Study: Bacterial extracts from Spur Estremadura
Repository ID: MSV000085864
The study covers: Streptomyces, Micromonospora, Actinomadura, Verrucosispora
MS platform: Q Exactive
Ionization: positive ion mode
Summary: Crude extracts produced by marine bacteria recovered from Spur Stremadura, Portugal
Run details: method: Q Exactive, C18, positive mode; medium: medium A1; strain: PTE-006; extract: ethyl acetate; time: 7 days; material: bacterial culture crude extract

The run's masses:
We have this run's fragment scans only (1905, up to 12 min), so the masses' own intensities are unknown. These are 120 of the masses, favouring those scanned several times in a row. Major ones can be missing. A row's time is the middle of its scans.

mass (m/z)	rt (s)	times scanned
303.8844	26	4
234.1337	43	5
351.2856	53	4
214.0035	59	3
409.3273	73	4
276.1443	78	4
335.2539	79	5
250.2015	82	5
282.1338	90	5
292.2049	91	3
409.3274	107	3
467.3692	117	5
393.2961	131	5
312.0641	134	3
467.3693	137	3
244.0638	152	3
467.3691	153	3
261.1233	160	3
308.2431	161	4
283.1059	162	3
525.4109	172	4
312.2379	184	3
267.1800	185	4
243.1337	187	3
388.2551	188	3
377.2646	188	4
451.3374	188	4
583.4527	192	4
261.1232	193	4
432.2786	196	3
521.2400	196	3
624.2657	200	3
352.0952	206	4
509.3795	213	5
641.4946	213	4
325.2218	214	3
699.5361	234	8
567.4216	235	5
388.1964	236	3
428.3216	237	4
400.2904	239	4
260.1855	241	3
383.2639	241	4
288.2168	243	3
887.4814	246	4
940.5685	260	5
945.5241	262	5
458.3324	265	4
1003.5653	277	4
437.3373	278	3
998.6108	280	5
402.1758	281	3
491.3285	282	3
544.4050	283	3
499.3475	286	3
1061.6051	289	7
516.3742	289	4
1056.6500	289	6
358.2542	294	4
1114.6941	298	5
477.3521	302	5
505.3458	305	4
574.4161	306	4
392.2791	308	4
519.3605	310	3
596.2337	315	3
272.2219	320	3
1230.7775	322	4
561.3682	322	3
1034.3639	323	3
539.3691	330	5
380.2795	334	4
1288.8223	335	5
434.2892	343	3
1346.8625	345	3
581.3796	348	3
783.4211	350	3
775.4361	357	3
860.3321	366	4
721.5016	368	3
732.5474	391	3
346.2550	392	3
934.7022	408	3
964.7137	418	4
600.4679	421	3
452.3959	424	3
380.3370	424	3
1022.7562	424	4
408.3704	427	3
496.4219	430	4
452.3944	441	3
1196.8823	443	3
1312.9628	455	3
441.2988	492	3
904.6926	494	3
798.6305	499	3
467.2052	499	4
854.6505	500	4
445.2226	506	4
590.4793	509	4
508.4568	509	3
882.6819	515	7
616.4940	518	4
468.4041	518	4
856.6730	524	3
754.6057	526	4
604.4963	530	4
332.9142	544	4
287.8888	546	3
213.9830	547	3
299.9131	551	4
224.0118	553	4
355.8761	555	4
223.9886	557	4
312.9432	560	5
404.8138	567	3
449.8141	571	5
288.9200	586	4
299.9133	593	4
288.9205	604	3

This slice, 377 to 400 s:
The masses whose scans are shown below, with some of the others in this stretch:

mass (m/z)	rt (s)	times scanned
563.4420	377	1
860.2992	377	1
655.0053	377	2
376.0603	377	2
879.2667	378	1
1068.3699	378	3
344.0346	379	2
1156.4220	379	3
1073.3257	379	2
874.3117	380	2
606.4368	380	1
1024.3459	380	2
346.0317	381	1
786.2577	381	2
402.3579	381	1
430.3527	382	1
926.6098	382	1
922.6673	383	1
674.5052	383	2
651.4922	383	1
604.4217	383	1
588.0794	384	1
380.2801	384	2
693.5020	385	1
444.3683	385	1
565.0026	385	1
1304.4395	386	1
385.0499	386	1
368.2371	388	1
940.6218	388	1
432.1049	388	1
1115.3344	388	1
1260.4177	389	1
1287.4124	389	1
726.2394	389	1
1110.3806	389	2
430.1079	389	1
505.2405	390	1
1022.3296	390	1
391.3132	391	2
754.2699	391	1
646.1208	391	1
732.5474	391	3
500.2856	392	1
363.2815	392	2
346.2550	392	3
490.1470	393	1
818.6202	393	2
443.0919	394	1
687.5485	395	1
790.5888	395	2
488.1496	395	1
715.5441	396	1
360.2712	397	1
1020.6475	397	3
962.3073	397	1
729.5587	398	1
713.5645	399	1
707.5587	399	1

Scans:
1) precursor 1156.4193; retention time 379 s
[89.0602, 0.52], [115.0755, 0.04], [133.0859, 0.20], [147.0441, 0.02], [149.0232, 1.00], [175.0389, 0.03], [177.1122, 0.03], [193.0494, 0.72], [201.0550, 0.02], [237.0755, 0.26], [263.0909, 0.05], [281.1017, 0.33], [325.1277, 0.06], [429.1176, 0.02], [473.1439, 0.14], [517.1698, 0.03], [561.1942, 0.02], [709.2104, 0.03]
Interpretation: Ion C56H70NO25+, likely [M+NH4]+ of C56H66O25; structure open. Estimated probability 0.89. Likely class: Benzene and substituted derivatives.
Candidates for C56H66O25 [M+NH4]+, with the chance of each:
  0.14 O=C(OCCOCCO)c1ccccc1C(=O)OCCOCCOC(=O)c1ccccc1C(=O)OCCOCCOC(=O)c1ccccc1C(=O)OCCOCCOC(=O)c1ccccc1C(=O)OCCOCCOCCOCCO (in silico)
  0.05 O=C(OCCOCCOCCO)c1ccccc1C(=O)OCCOCCOC(=O)c1ccccc1C(=O)OCCOCCOC(=O)c1ccccc1C(=O)OCCOCCOC(=O)c1ccccc1C(=O)OCCOCCOCCO (in silico)
  0.03 O=C(O)c1ccccc1C(=O)OCCOCCOCCOC(=O)c1ccccc1C(=O)OCCOCCOCCOC(=O)c1ccccc1C(=O)OCCOCCOCCOC(=O)c1ccccc1C(=O)OCCOCCOCCO (in silico)
  0.78 something else
Peaks:
  89.0602 C4H9O2+
  115.0755 C6H11O2+
  133.0859 C6H13O3+
  149.0232 C8H5O3+
  193.0494 C10H9O4+
  237.0755 C12H13O5+
  263.0909 C14H15O5+
  281.1017 C14H17O6+
  325.1277 C16H21O7+
  473.1439 C24H25O10+

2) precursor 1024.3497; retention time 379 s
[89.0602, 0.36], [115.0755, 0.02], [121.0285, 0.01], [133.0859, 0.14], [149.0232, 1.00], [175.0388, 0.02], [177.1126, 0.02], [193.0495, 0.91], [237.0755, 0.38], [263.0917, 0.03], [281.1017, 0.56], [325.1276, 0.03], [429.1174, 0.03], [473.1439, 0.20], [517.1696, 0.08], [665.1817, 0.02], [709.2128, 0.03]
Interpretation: Ion C50H58NO22+, likely [M+NH4]+ of C50H54O22; structure open. Estimated probability 0.72.
Candidates for C50H54O22 [M+NH4]+, with the chance of each:
  0.06 O=C(OCCO)c1ccccc1C(=O)OCCOCCOC(=O)c1ccccc1C(=O)OCCOCCOC(=O)c1ccccc1C(=O)OCCOCCOC(=O)c1ccccc1C(=O)OCCOCCO (in silico)
  0.06 O=C(O)c1ccccc1C(=O)OCCOCCOC(=O)c1ccccc1C(=O)OCCOCCOC(=O)c1ccccc1C(=O)OCCOCCOC(=O)c1ccccc1C(=O)OCCOCCOCCO (in silico)
  0.88 something else
Peaks:
  89.0602 C4H9O2+
  133.0859 C6H13O3+
  149.0232 C8H5O3+
  193.0495 C10H9O4+
  237.0755 C12H13O5+
  281.1017 C14H17O6+
  473.1439 C24H25O10+
  517.1696 C26H29O11+

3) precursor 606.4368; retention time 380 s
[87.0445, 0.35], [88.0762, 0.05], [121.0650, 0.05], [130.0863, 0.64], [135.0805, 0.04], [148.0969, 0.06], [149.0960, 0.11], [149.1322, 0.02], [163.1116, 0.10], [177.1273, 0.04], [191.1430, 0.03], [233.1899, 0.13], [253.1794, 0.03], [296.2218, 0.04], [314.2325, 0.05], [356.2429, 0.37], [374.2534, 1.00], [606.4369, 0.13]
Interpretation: Tentative composition C35H60NO7+. Estimated probability 0.90.
Peaks:
  87.0445 C4H7O2+
  88.0762 C4H10NO+
  121.0650 C8H9O+
  130.0863 C6H12NO2+
  148.0969 C6H14NO3+
  149.0960 C10H13O+
  163.1116 C11H15O+
  177.1273 C12H17O+
  233.1899 C16H25O+
  314.2325 C17H32NO4+
  356.2429 C19H34NO5+
  374.2534 C19H36NO6+
  606.4369 C35H60NO7+ (precursor)

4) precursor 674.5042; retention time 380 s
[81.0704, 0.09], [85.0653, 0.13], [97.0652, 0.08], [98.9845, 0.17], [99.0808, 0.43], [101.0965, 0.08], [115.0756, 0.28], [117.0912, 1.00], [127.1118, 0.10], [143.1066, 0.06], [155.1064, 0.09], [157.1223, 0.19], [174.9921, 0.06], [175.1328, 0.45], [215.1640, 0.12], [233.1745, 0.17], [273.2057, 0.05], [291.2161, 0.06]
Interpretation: Tentatively PPG (11), CC(O)COC(C)COC(C)COC(C)COC(C)COC(C)COC(C)COC(C)COC(C)COC(C)COC(C)CO (C33H68O12, [M+NH4]+). Estimated probability 0.68. Likely class: Organooxygen compounds.
Candidates for C33H68O12 [M+NH4]+, with the chance of each:
  0.68 PPG (11), CC(O)COC(C)COC(C)COC(C)COC(C)COC(C)COC(C)COC(C)COC(C)COC(C)COC(C)CO
  0.32 something else
Peaks:
  81.0704 C6H9+
  85.0653 C5H9O+
  97.0652 C6H9O+
  99.0808 C6H11O+
  101.0965 C6H13O+
  115.0756 C6H11O2+
  117.0912 C6H13O2+
  127.1118 C8H15O+
  143.1066 C8H15O2+
  155.1064 C9H15O2+
  157.1223 C9H17O2+
  175.1328 C9H19O3+
  215.1640 C12H23O3+
  233.1745 C12H25O4+
  273.2057 C15H29O4+
  291.2161 C15H31O5+

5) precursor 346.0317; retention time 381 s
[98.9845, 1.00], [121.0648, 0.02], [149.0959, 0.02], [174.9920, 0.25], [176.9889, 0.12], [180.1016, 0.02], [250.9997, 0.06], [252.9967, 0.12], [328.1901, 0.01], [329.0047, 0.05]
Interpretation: Tentative composition C9H22Cl3NO4P+. What was isolated is the M+2 isotope of that ion.

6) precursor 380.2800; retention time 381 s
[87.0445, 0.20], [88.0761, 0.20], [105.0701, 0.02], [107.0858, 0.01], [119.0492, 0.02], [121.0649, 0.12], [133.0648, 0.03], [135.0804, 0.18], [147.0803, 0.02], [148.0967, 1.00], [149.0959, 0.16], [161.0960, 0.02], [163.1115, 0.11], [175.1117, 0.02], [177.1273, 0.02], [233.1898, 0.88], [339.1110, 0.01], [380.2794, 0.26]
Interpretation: Tentative composition C22H38NO4+. Estimated probability 0.90.
Peaks:
  87.0445 C4H7O2+
  88.0761 C4H10NO+
  121.0649 C8H9O+
  135.0804 C9H11O+
  148.0967 C6H14NO3+
  149.0959 C10H13O+
  163.1115 C11H15O+
  233.1898 C16H25O+
  380.2794 C22H38NO4+ (precursor)

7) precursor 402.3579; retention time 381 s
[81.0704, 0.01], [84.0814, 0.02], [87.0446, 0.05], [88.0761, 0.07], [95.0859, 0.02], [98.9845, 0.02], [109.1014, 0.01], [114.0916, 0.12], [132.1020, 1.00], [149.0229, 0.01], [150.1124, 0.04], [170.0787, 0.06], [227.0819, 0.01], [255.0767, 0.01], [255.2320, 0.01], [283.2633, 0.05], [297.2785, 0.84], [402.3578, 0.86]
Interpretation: Tentative composition C23H48NO4+. Estimated probability 0.83.
Peaks:
  87.0446 C4H7O2+
  88.0761 C4H10NO+
  114.0916 C6H12NO+
  132.1020 C6H14NO2+
  283.2633 C18H35O2+
  297.2785 C19H37O2+
  402.3578 C23H48NO4+ (precursor)

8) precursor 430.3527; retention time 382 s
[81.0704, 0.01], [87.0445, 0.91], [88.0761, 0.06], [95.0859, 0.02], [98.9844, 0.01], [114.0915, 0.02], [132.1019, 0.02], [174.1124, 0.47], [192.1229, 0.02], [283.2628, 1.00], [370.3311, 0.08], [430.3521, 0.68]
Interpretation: Ion formula C24H48NO5+; adduct and structure open. Estimated probability 1.00. Likely class: Fatty Acyls.
Peaks:
  87.0445 C4H7O2+
  88.0761 C4H10NO+
  174.1124 C8H16NO3+
  283.2628 C18H35O2+
  370.3311 C22H44NO3+ (C2H4O2 lost)
  430.3521 C24H48NO5+ (precursor)

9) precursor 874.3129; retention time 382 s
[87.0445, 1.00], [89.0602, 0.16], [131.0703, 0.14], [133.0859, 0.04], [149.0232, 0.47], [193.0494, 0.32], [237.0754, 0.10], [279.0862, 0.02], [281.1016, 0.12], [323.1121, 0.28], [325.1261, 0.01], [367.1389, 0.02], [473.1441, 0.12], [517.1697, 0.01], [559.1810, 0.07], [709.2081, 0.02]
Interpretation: Ion C42H52NO19+, likely [M+NH4]+ of C42H48O19; structure open. Estimated probability 0.80.
Candidates for C42H48O19 [M+NH4]+, with the chance of each:
  0.15 CC(=O)OCCOCCOC(=O)c1ccccc1C(=O)OCCOCCOC(=O)c1ccccc1C(=O)OCCOCCOC(=O)c1ccccc1C(=O)OCCOCCO (in silico)
  0.03 CC(=O)OCCOCCOCCOC(=O)c1ccccc1C(=O)OCCOCCOC(=O)c1ccccc1C(=O)OCCOCCOC(=O)c1ccccc1C(=O)OCCO (in silico)
  0.82 something else
Peaks:
  87.0445 C4H7O2+
  89.0602 C4H9O2+
  131.0703 C6H11O3+
  149.0232 C8H5O3+
  193.0494 C10H9O4+
  237.0754 C12H13O5+
  281.1016 C14H17O6+
  323.1121 C16H19O7+
  473.1441 C24H25O10+
  559.1810 C28H31O12+

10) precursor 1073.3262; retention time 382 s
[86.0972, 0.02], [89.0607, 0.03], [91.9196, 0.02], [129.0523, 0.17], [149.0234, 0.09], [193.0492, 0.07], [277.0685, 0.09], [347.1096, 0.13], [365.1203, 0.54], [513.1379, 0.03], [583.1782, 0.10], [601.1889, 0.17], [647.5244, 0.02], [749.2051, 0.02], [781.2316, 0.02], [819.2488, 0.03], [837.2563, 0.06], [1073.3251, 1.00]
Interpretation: [M+Na]+ of C52H58O23, probably Cochphthester G, O=C(OCCOCCO)c1ccccc1C(=O)OCCOCCOC(=O)c1ccccc1C(=O)OCCOCCOC(=O)c1ccccc1C(=O)OCCOCCOC(=O)c1ccccc1C(=O)OCCOCCO. Estimated probability 0.74. Likely class: Benzene and substituted derivatives.
Candidates for C52H58O23 [M+Na]+, with the chance of each:
  0.74 Cochphthester G, O=C(OCCOCCO)c1ccccc1C(=O)OCCOCCOC(=O)c1ccccc1C(=O)OCCOCCOC(=O)c1ccccc1C(=O)OCCOCCOC(=O)c1ccccc1C(=O)OCCOCCO
  0.26 something else
Peaks:
  89.0607 C4H9O2+ (piece *CCOCCO)
  129.0523 C4H10NaO3+
  149.0234 C8H5O3+
  193.0492 C10H9O4+
  277.0685 C12H14NaO6+
  347.1096 C16H20NaO7+
  365.1203 C16H22NaO8+
  749.2051 C36H38NaO16+
  1073.3251 C52H58NaO23+ (precursor)

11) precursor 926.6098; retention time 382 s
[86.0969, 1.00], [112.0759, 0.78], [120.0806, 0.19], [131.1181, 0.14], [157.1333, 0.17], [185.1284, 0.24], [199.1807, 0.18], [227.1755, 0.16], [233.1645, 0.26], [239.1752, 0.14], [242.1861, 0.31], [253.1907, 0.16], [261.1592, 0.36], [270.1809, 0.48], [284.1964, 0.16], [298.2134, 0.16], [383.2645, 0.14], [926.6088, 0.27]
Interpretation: Fragments with one fitting formula: 131.1181 C6H15N2O+, 120.0806 C8H10N+, 112.0759 C6H10NO+, 86.0969 C5H12N+. Commonly read as 120.0806 (phenylalanine immonium), 86.0969 (leucine or isoleucine immonium), though other structures fit. Formula: undetermined. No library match.

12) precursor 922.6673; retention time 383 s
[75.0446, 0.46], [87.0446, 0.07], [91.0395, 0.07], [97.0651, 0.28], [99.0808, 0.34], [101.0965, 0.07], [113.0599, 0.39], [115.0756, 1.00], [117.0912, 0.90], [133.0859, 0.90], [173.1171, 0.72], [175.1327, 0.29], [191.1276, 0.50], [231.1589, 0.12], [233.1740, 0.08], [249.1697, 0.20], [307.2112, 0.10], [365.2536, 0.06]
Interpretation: Tentative composition C45H96NO17+. Estimated probability 0.58.
Peaks:
  75.0446 C3H7O2+
  87.0446 C4H7O2+
  91.0395 C3H7O3+
  97.0651 C6H9O+
  99.0808 C6H11O+
  101.0965 C6H13O+
  113.0599 C6H9O2+
  115.0756 C6H11O2+
  117.0912 C6H13O2+
  133.0859 C6H13O3+
  173.1171 C9H17O3+
  175.1327 C9H19O3+
  191.1276 C9H19O4+
  231.1589 C12H23O4+
  249.1697 C12H25O5+
  307.2112 C15H31O6+
  365.2536 C18H37O7+

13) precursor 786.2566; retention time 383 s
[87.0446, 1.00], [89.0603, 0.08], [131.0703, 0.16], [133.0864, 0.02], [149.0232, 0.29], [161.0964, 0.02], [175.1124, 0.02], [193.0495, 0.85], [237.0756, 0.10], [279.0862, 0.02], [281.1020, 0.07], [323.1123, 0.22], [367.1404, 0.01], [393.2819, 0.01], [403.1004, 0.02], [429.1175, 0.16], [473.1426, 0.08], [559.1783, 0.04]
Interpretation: Tentative composition C38H44NO17+. Estimated probability 0.60.
Candidates for C38H40O17 [M+NH4]+, with the chance of each:
  0.16 CC(=O)OCCOCCOC(=O)c1ccccc1C(=O)OCCOCCOC(=O)c1ccccc1C(=O)OCCOCCOC(=O)c1ccccc1C(=O)O (in silico)
  0.84 something else
Peaks:
  87.0446 C4H7O2+
  89.0603 C4H9O2+
  131.0703 C6H11O3+
  149.0232 C8H5O3+
  193.0495 C10H9O4+
  237.0756 C12H13O5+
  281.1020 C14H17O6+
  323.1123 C16H19O7+
  429.1175 C22H21O9+

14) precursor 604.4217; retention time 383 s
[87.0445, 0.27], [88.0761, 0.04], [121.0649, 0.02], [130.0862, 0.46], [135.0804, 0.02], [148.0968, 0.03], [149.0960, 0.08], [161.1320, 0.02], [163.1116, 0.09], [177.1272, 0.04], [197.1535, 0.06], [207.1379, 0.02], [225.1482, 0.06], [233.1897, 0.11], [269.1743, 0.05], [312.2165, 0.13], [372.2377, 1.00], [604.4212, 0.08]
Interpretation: Ranked ion formulas (unconfirmed): C35H58NO7+, score 0.51. Assuming C35H58NO7+: assigned ions: 372.2377 C19H34NO6+, 312.2165 C17H30NO4+, 269.1743 C15H25O4+, 233.1897 C16H25O+, 225.1482 C13H21O3+, 197.1535 C12H21O2+, 163.1116 C11H15O+, 149.0960 C10H13O+, 130.0862 C6H12NO2+, 87.0445 C4H7O2+. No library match.

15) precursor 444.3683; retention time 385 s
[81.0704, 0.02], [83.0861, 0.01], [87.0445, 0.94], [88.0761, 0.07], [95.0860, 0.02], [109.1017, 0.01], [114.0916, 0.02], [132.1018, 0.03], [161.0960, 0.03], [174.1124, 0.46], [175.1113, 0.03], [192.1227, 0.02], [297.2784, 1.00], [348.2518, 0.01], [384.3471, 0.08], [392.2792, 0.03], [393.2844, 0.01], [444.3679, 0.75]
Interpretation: Ion formula C25H50NO5+; adduct and structure open. Estimated probability 0.99. Likely class: Fatty Acyls.
Peaks:
  87.0445 C4H7O2+
  88.0761 C4H10NO+
  174.1124 C8H16NO3+
  297.2784 C19H37O2+
  384.3471 C23H46NO3+ (C2H4O2 lost)
  444.3679 C25H50NO5+ (precursor)

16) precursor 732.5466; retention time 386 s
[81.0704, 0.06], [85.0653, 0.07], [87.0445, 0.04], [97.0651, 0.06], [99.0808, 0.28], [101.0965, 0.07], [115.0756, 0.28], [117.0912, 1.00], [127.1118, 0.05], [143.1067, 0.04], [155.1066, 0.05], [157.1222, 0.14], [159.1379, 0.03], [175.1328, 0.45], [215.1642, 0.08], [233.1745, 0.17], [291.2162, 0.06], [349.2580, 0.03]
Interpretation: [M+NH4]+ of C36H74O13, probably PPG (12), CC(O)COC(C)COC(C)COC(C)COC(C)COC(C)COC(C)COC(C)COC(C)COC(C)COC(C)COC(C)CO. Estimated probability 0.88. Likely class: Organooxygen compounds.
Candidates for C36H74O13 [M+NH4]+, with the chance of each:
  0.88 PPG (12), CC(O)COC(C)COC(C)COC(C)COC(C)COC(C)COC(C)COC(C)COC(C)COC(C)COC(C)COC(C)CO
  0.12 something else
Peaks:
  81.0704 C6H9+
  85.0653 C5H9O+
  87.0445 C4H7O2+
  97.0651 C6H9O+
  99.0808 C6H11O+
  101.0965 C6H13O+
  115.0756 C6H11O2+
  117.0912 C6H13O2+
  127.1118 C8H15O+
  155.1066 C9H15O2+
  157.1222 C9H17O2+
  175.1328 C9H19O3+
  215.1642 C12H23O3+
  233.1745 C12H25O4+
  291.2162 C15H31O5+

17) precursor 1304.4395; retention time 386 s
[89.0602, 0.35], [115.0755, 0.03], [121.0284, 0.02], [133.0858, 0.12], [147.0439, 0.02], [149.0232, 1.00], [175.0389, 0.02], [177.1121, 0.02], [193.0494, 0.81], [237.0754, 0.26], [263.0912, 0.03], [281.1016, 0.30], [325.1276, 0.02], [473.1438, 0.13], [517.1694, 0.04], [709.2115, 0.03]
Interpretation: Fragments with one fitting formula: 133.0858 C6H13O3+, 89.0602 C4H9O2+. Commonly read as 89.0602 (polyethylene glycol unit), though other structures fit. Formula: undetermined. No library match.

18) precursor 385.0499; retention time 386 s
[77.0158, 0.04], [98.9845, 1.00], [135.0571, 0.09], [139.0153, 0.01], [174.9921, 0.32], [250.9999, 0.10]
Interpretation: Ion C12H25Cl3O5P+, likely [M+H]+ of C12H24Cl3O5P; structure open.

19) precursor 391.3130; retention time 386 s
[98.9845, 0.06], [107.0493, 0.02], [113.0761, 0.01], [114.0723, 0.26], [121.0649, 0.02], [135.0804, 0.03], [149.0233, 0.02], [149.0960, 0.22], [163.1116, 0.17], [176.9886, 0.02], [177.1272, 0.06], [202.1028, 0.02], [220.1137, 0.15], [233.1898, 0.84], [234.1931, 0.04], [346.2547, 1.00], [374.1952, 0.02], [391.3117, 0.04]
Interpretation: Mass differences fit C2H7N to 346.2547. Fragments with one fitting formula: 149.0960 C10H13O+. Formula: undetermined. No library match.

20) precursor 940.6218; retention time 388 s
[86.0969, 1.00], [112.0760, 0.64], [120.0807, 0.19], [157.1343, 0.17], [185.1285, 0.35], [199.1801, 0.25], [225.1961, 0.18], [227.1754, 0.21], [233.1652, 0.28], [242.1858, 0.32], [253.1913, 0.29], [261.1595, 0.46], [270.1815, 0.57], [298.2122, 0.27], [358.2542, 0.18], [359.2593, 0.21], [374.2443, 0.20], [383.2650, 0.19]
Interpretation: Fragments with one fitting formula: 157.1343 C8H17N2O+, 120.0807 C8H10N+, 112.0760 C6H10NO+, 86.0969 C5H12N+. Commonly read as 120.0807 (phenylalanine immonium), 86.0969 (leucine or isoleucine immonium), though other structures fit. Formula: undetermined. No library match.

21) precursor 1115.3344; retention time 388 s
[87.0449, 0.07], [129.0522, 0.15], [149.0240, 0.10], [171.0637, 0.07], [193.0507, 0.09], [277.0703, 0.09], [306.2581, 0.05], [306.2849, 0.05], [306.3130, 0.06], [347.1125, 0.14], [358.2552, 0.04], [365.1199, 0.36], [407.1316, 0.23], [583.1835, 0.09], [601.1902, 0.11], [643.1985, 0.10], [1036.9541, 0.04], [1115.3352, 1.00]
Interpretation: Ion C54H60NaO24+, likely [M+Na]+ of C54H60O24; structure open. Estimated probability 0.87.
Candidates for C54H60O24 [M+Na]+, with the chance of each:
  0.16 CC(=O)OCCOCCOC(=O)c1ccccc1C(=O)OCCOCCOC(=O)c1ccccc1C(=O)OCCOCCOC(=O)c1ccccc1C(=O)OCCOCCOC(=O)c1ccccc1C(=O)OCCOCCO (in silico)
  0.84 something else
Peaks:
  87.0449 C4H7O2+
  129.0522 C4H10NaO3+
  149.0240 C8H5O3+
  171.0637 C6H12NaO4+
  193.0507 C10H9O4+
  277.0703 C14H13O6+
  347.1125 C18H19O7+
  365.1199 C16H22NaO8+
  407.1316 C18H24NaO9+
  1115.3352 C54H60NaO24+ (precursor)

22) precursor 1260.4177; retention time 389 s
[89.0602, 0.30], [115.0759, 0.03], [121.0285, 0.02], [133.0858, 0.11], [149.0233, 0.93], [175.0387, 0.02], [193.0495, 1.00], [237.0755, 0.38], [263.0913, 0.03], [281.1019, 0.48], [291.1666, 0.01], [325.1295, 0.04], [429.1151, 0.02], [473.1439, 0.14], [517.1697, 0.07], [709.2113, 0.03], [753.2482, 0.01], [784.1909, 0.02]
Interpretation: Fragments with one fitting formula: 133.0858 C6H13O3+, 89.0602 C4H9O2+. Commonly read as 89.0602 (polyethylene glycol unit), though other structures fit. Formula: undetermined. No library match.

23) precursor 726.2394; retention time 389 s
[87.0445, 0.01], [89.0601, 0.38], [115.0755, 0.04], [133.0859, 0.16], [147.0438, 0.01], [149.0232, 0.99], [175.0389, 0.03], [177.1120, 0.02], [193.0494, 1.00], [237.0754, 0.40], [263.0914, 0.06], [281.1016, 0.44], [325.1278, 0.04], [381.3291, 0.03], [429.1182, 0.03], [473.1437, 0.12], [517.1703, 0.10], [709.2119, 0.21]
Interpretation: Ion C36H40NO15+, likely [M+NH4]+ of C36H36O15; structure open. Estimated probability 0.84. Likely class: Carboxylic acids and derivatives.
Candidates for C36H36O15 [M+NH4]+, with the chance of each:
  0.09 O=C1OCCOCCOC(=O)c2ccccc2C(=O)OCCOCCOC(=O)c2ccccc2C(=O)OCCOCCOC(=O)c2ccccc21 (in silico)
  0.04 O=C1OCCOCCOCCOC(=O)c2ccccc2C(=O)OCCOC(=O)c2ccccc2C(=O)OCCOCCOC(=O)c2ccccc21 (in silico)
  0.87 something else
Peaks:
  89.0601 C4H9O2+
  133.0859 C6H13O3+
  149.0232 C8H5O3+
  193.0494 C10H9O4+
  237.0754 C12H13O5+
  263.0914 C14H15O5+
  281.1016 C14H17O6+
  473.1437 C24H25O10+
  517.1703 C26H29O11+
  709.2119 C36H37O15+ (NH3 lost)

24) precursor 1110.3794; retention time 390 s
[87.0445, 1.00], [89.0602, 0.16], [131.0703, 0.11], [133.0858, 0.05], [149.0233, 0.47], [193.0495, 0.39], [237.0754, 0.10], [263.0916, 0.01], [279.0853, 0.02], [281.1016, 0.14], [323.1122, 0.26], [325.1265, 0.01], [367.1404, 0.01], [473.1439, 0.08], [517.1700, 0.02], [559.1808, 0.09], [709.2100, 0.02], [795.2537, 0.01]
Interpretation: Appears at about the same time as scan 21, and the two masses fit one molecule, C54H60O24, as [M+Na]+ there and [M+NH4]+ here. The ion is then C54H64NO24+.
Candidates for C54H60O24 [M+NH4]+, with the chance of each:
  0.16 CC(=O)OCCOCCOC(=O)c1ccccc1C(=O)OCCOCCOC(=O)c1ccccc1C(=O)OCCOCCOC(=O)c1ccccc1C(=O)OCCOCCOC(=O)c1ccccc1C(=O)OCCOCCO (in silico)
  0.84 something else
Peaks:
  87.0445 C4H7O2+
  89.0602 C4H9O2+
  131.0703 C6H11O3+
  133.0858 C6H13O3+
  149.0233 C8H5O3+
  193.0495 C10H9O4+
  237.0754 C12H13O5+
  281.1016 C14H17O6+
  323.1122 C16H19O7+
  473.1439 C24H25O10+

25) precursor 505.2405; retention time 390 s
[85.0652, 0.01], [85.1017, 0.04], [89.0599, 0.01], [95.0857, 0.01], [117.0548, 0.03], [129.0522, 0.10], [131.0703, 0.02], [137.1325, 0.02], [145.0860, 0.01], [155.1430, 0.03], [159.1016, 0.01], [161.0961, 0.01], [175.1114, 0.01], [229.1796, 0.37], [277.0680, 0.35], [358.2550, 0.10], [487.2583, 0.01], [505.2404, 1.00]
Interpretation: Ion C25H38NaO9+, likely [M+Na]+ of C25H38O9; structure open. Estimated probability 0.76.
Candidates for C25H38O9 [M+Na]+, with the chance of each:
  0.15 CCCCCCCCCC(=O)OCC(O)COC(=O)c1ccccc1C(=O)OCCOCCO (in silico)
  0.85 something else
Peaks:
  85.1017 C6H13+
  117.0548 C5H9O3+
  129.0522 C4H10NaO3+
  131.0703 C6H11O3+
  137.1325 C10H17+
  145.0860 C7H13O3+
  155.1430 C10H19O+
  229.1796 C13H25O3+
  277.0680 C12H14NaO6+
  505.2404 C25H38NaO9+ (precursor)

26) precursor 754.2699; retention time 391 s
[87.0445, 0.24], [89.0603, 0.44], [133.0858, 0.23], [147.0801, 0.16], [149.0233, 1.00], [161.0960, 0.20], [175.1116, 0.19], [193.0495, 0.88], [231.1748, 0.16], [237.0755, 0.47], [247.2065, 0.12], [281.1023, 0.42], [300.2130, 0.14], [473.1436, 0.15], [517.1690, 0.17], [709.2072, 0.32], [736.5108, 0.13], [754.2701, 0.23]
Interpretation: Fragments with one fitting formula: 133.0858 C6H13O3+, 89.0603 C4H9O2+, 87.0445 C4H7O2+. Commonly read as 133.0858 (polyethylene glycol unit), 89.0603 (polyethylene glycol unit), though other structures fit. Ranked ion formulas (unconfirmed): C38H44NO15+, score 0.46. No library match.

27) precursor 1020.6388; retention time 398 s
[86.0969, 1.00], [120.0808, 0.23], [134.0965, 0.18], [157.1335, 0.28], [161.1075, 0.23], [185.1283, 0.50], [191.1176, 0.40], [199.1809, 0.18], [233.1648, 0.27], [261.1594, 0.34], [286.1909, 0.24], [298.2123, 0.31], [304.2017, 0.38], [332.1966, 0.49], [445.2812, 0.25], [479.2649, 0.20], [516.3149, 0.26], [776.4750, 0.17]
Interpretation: Fragments with one fitting formula: 161.1075 C10H13N2+, 157.1335 C8H17N2O+, 134.0965 C9H12N+, 120.0808 C8H10N+, 86.0969 C5H12N+. Commonly read as 120.0808 (phenylalanine immonium), 86.0969 (leucine or isoleucine immonium), though other structures fit. Formula: undetermined. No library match.

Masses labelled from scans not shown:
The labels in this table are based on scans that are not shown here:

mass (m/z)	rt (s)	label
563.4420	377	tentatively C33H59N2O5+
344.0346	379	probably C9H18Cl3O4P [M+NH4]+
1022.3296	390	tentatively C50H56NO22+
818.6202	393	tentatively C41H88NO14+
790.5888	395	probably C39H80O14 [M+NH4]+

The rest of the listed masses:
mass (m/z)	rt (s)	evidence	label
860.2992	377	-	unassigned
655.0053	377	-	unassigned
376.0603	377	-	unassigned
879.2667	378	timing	probably [M+Na]+ of the molecule that gives 874.3117 (C42H48O19)
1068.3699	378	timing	probably [M+NH4]+ of the molecule that gives 1073.3257 (likely Cochphthester G)
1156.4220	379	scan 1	probably C56H66O25 [M+NH4]+
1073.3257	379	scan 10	likely Cochphthester G, C52H58O23 [M+Na]+
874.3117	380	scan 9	probably C42H48O19 [M+NH4]+
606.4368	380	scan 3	tentatively C35H60NO7+
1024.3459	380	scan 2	probably C50H54O22 [M+NH4]+
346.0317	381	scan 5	perhaps an isotope peak of C9H22Cl3NO4P+
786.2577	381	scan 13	tentatively C38H44NO17+
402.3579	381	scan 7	tentatively C23H48NO4+
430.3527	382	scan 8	C24H48NO5+
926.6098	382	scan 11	unassigned
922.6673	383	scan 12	tentatively C45H96NO17+
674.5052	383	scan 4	tentatively PPG (11), C33H68O12 [M+NH4]+, usually a lab contaminant
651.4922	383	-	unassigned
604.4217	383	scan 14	unassigned
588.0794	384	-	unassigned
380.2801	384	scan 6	tentatively C22H38NO4+
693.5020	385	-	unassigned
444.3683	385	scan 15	C25H50NO5+
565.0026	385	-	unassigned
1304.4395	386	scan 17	unassigned
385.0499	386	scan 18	probably C12H24Cl3O5P [M+H]+
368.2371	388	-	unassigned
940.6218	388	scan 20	unassigned
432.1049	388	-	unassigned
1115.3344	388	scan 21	probably C54H60O24 [M+Na]+
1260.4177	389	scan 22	unassigned
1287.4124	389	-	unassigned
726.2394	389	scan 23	probably C36H36O15 [M+NH4]+
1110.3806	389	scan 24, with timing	probably [M+NH4]+ of the molecule that gives 1115.3344 (C54H60O24)
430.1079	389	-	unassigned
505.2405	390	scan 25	probably C25H38O9 [M+Na]+
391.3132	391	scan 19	unassigned
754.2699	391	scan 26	unassigned
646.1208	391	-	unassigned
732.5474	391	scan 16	likely PPG (12), C36H74O13 [M+NH4]+, usually a lab contaminant
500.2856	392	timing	probably [M+NH4]+ of the molecule that gives 505.2405 (C25H38O9)
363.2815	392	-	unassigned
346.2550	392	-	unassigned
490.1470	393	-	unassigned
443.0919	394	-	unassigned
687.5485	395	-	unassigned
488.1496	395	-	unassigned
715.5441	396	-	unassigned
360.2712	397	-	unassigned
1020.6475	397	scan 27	unassigned
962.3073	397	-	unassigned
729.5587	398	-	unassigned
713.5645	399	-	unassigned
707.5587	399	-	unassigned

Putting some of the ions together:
- At 379 s, 2 masses probably come from one molecule, likely Cochphthester G (C52H58O23): 1073.3257 [M+Na]+ and 1068.3699 [M+NH4]+.
- At 380 s, 2 masses probably come from one molecule, C42H48O19: 874.3117 [M+NH4]+ and 879.2667 [M+Na]+.
- At 388 s, 2 masses probably come from one molecule, C54H60O24: 1115.3344 [M+Na]+ and 1110.3806 [M+NH4]+.
- At 390 s, 2 masses probably come from one molecule, C25H38O9: 505.2405 [M+Na]+ and 500.2856 [M+NH4]+.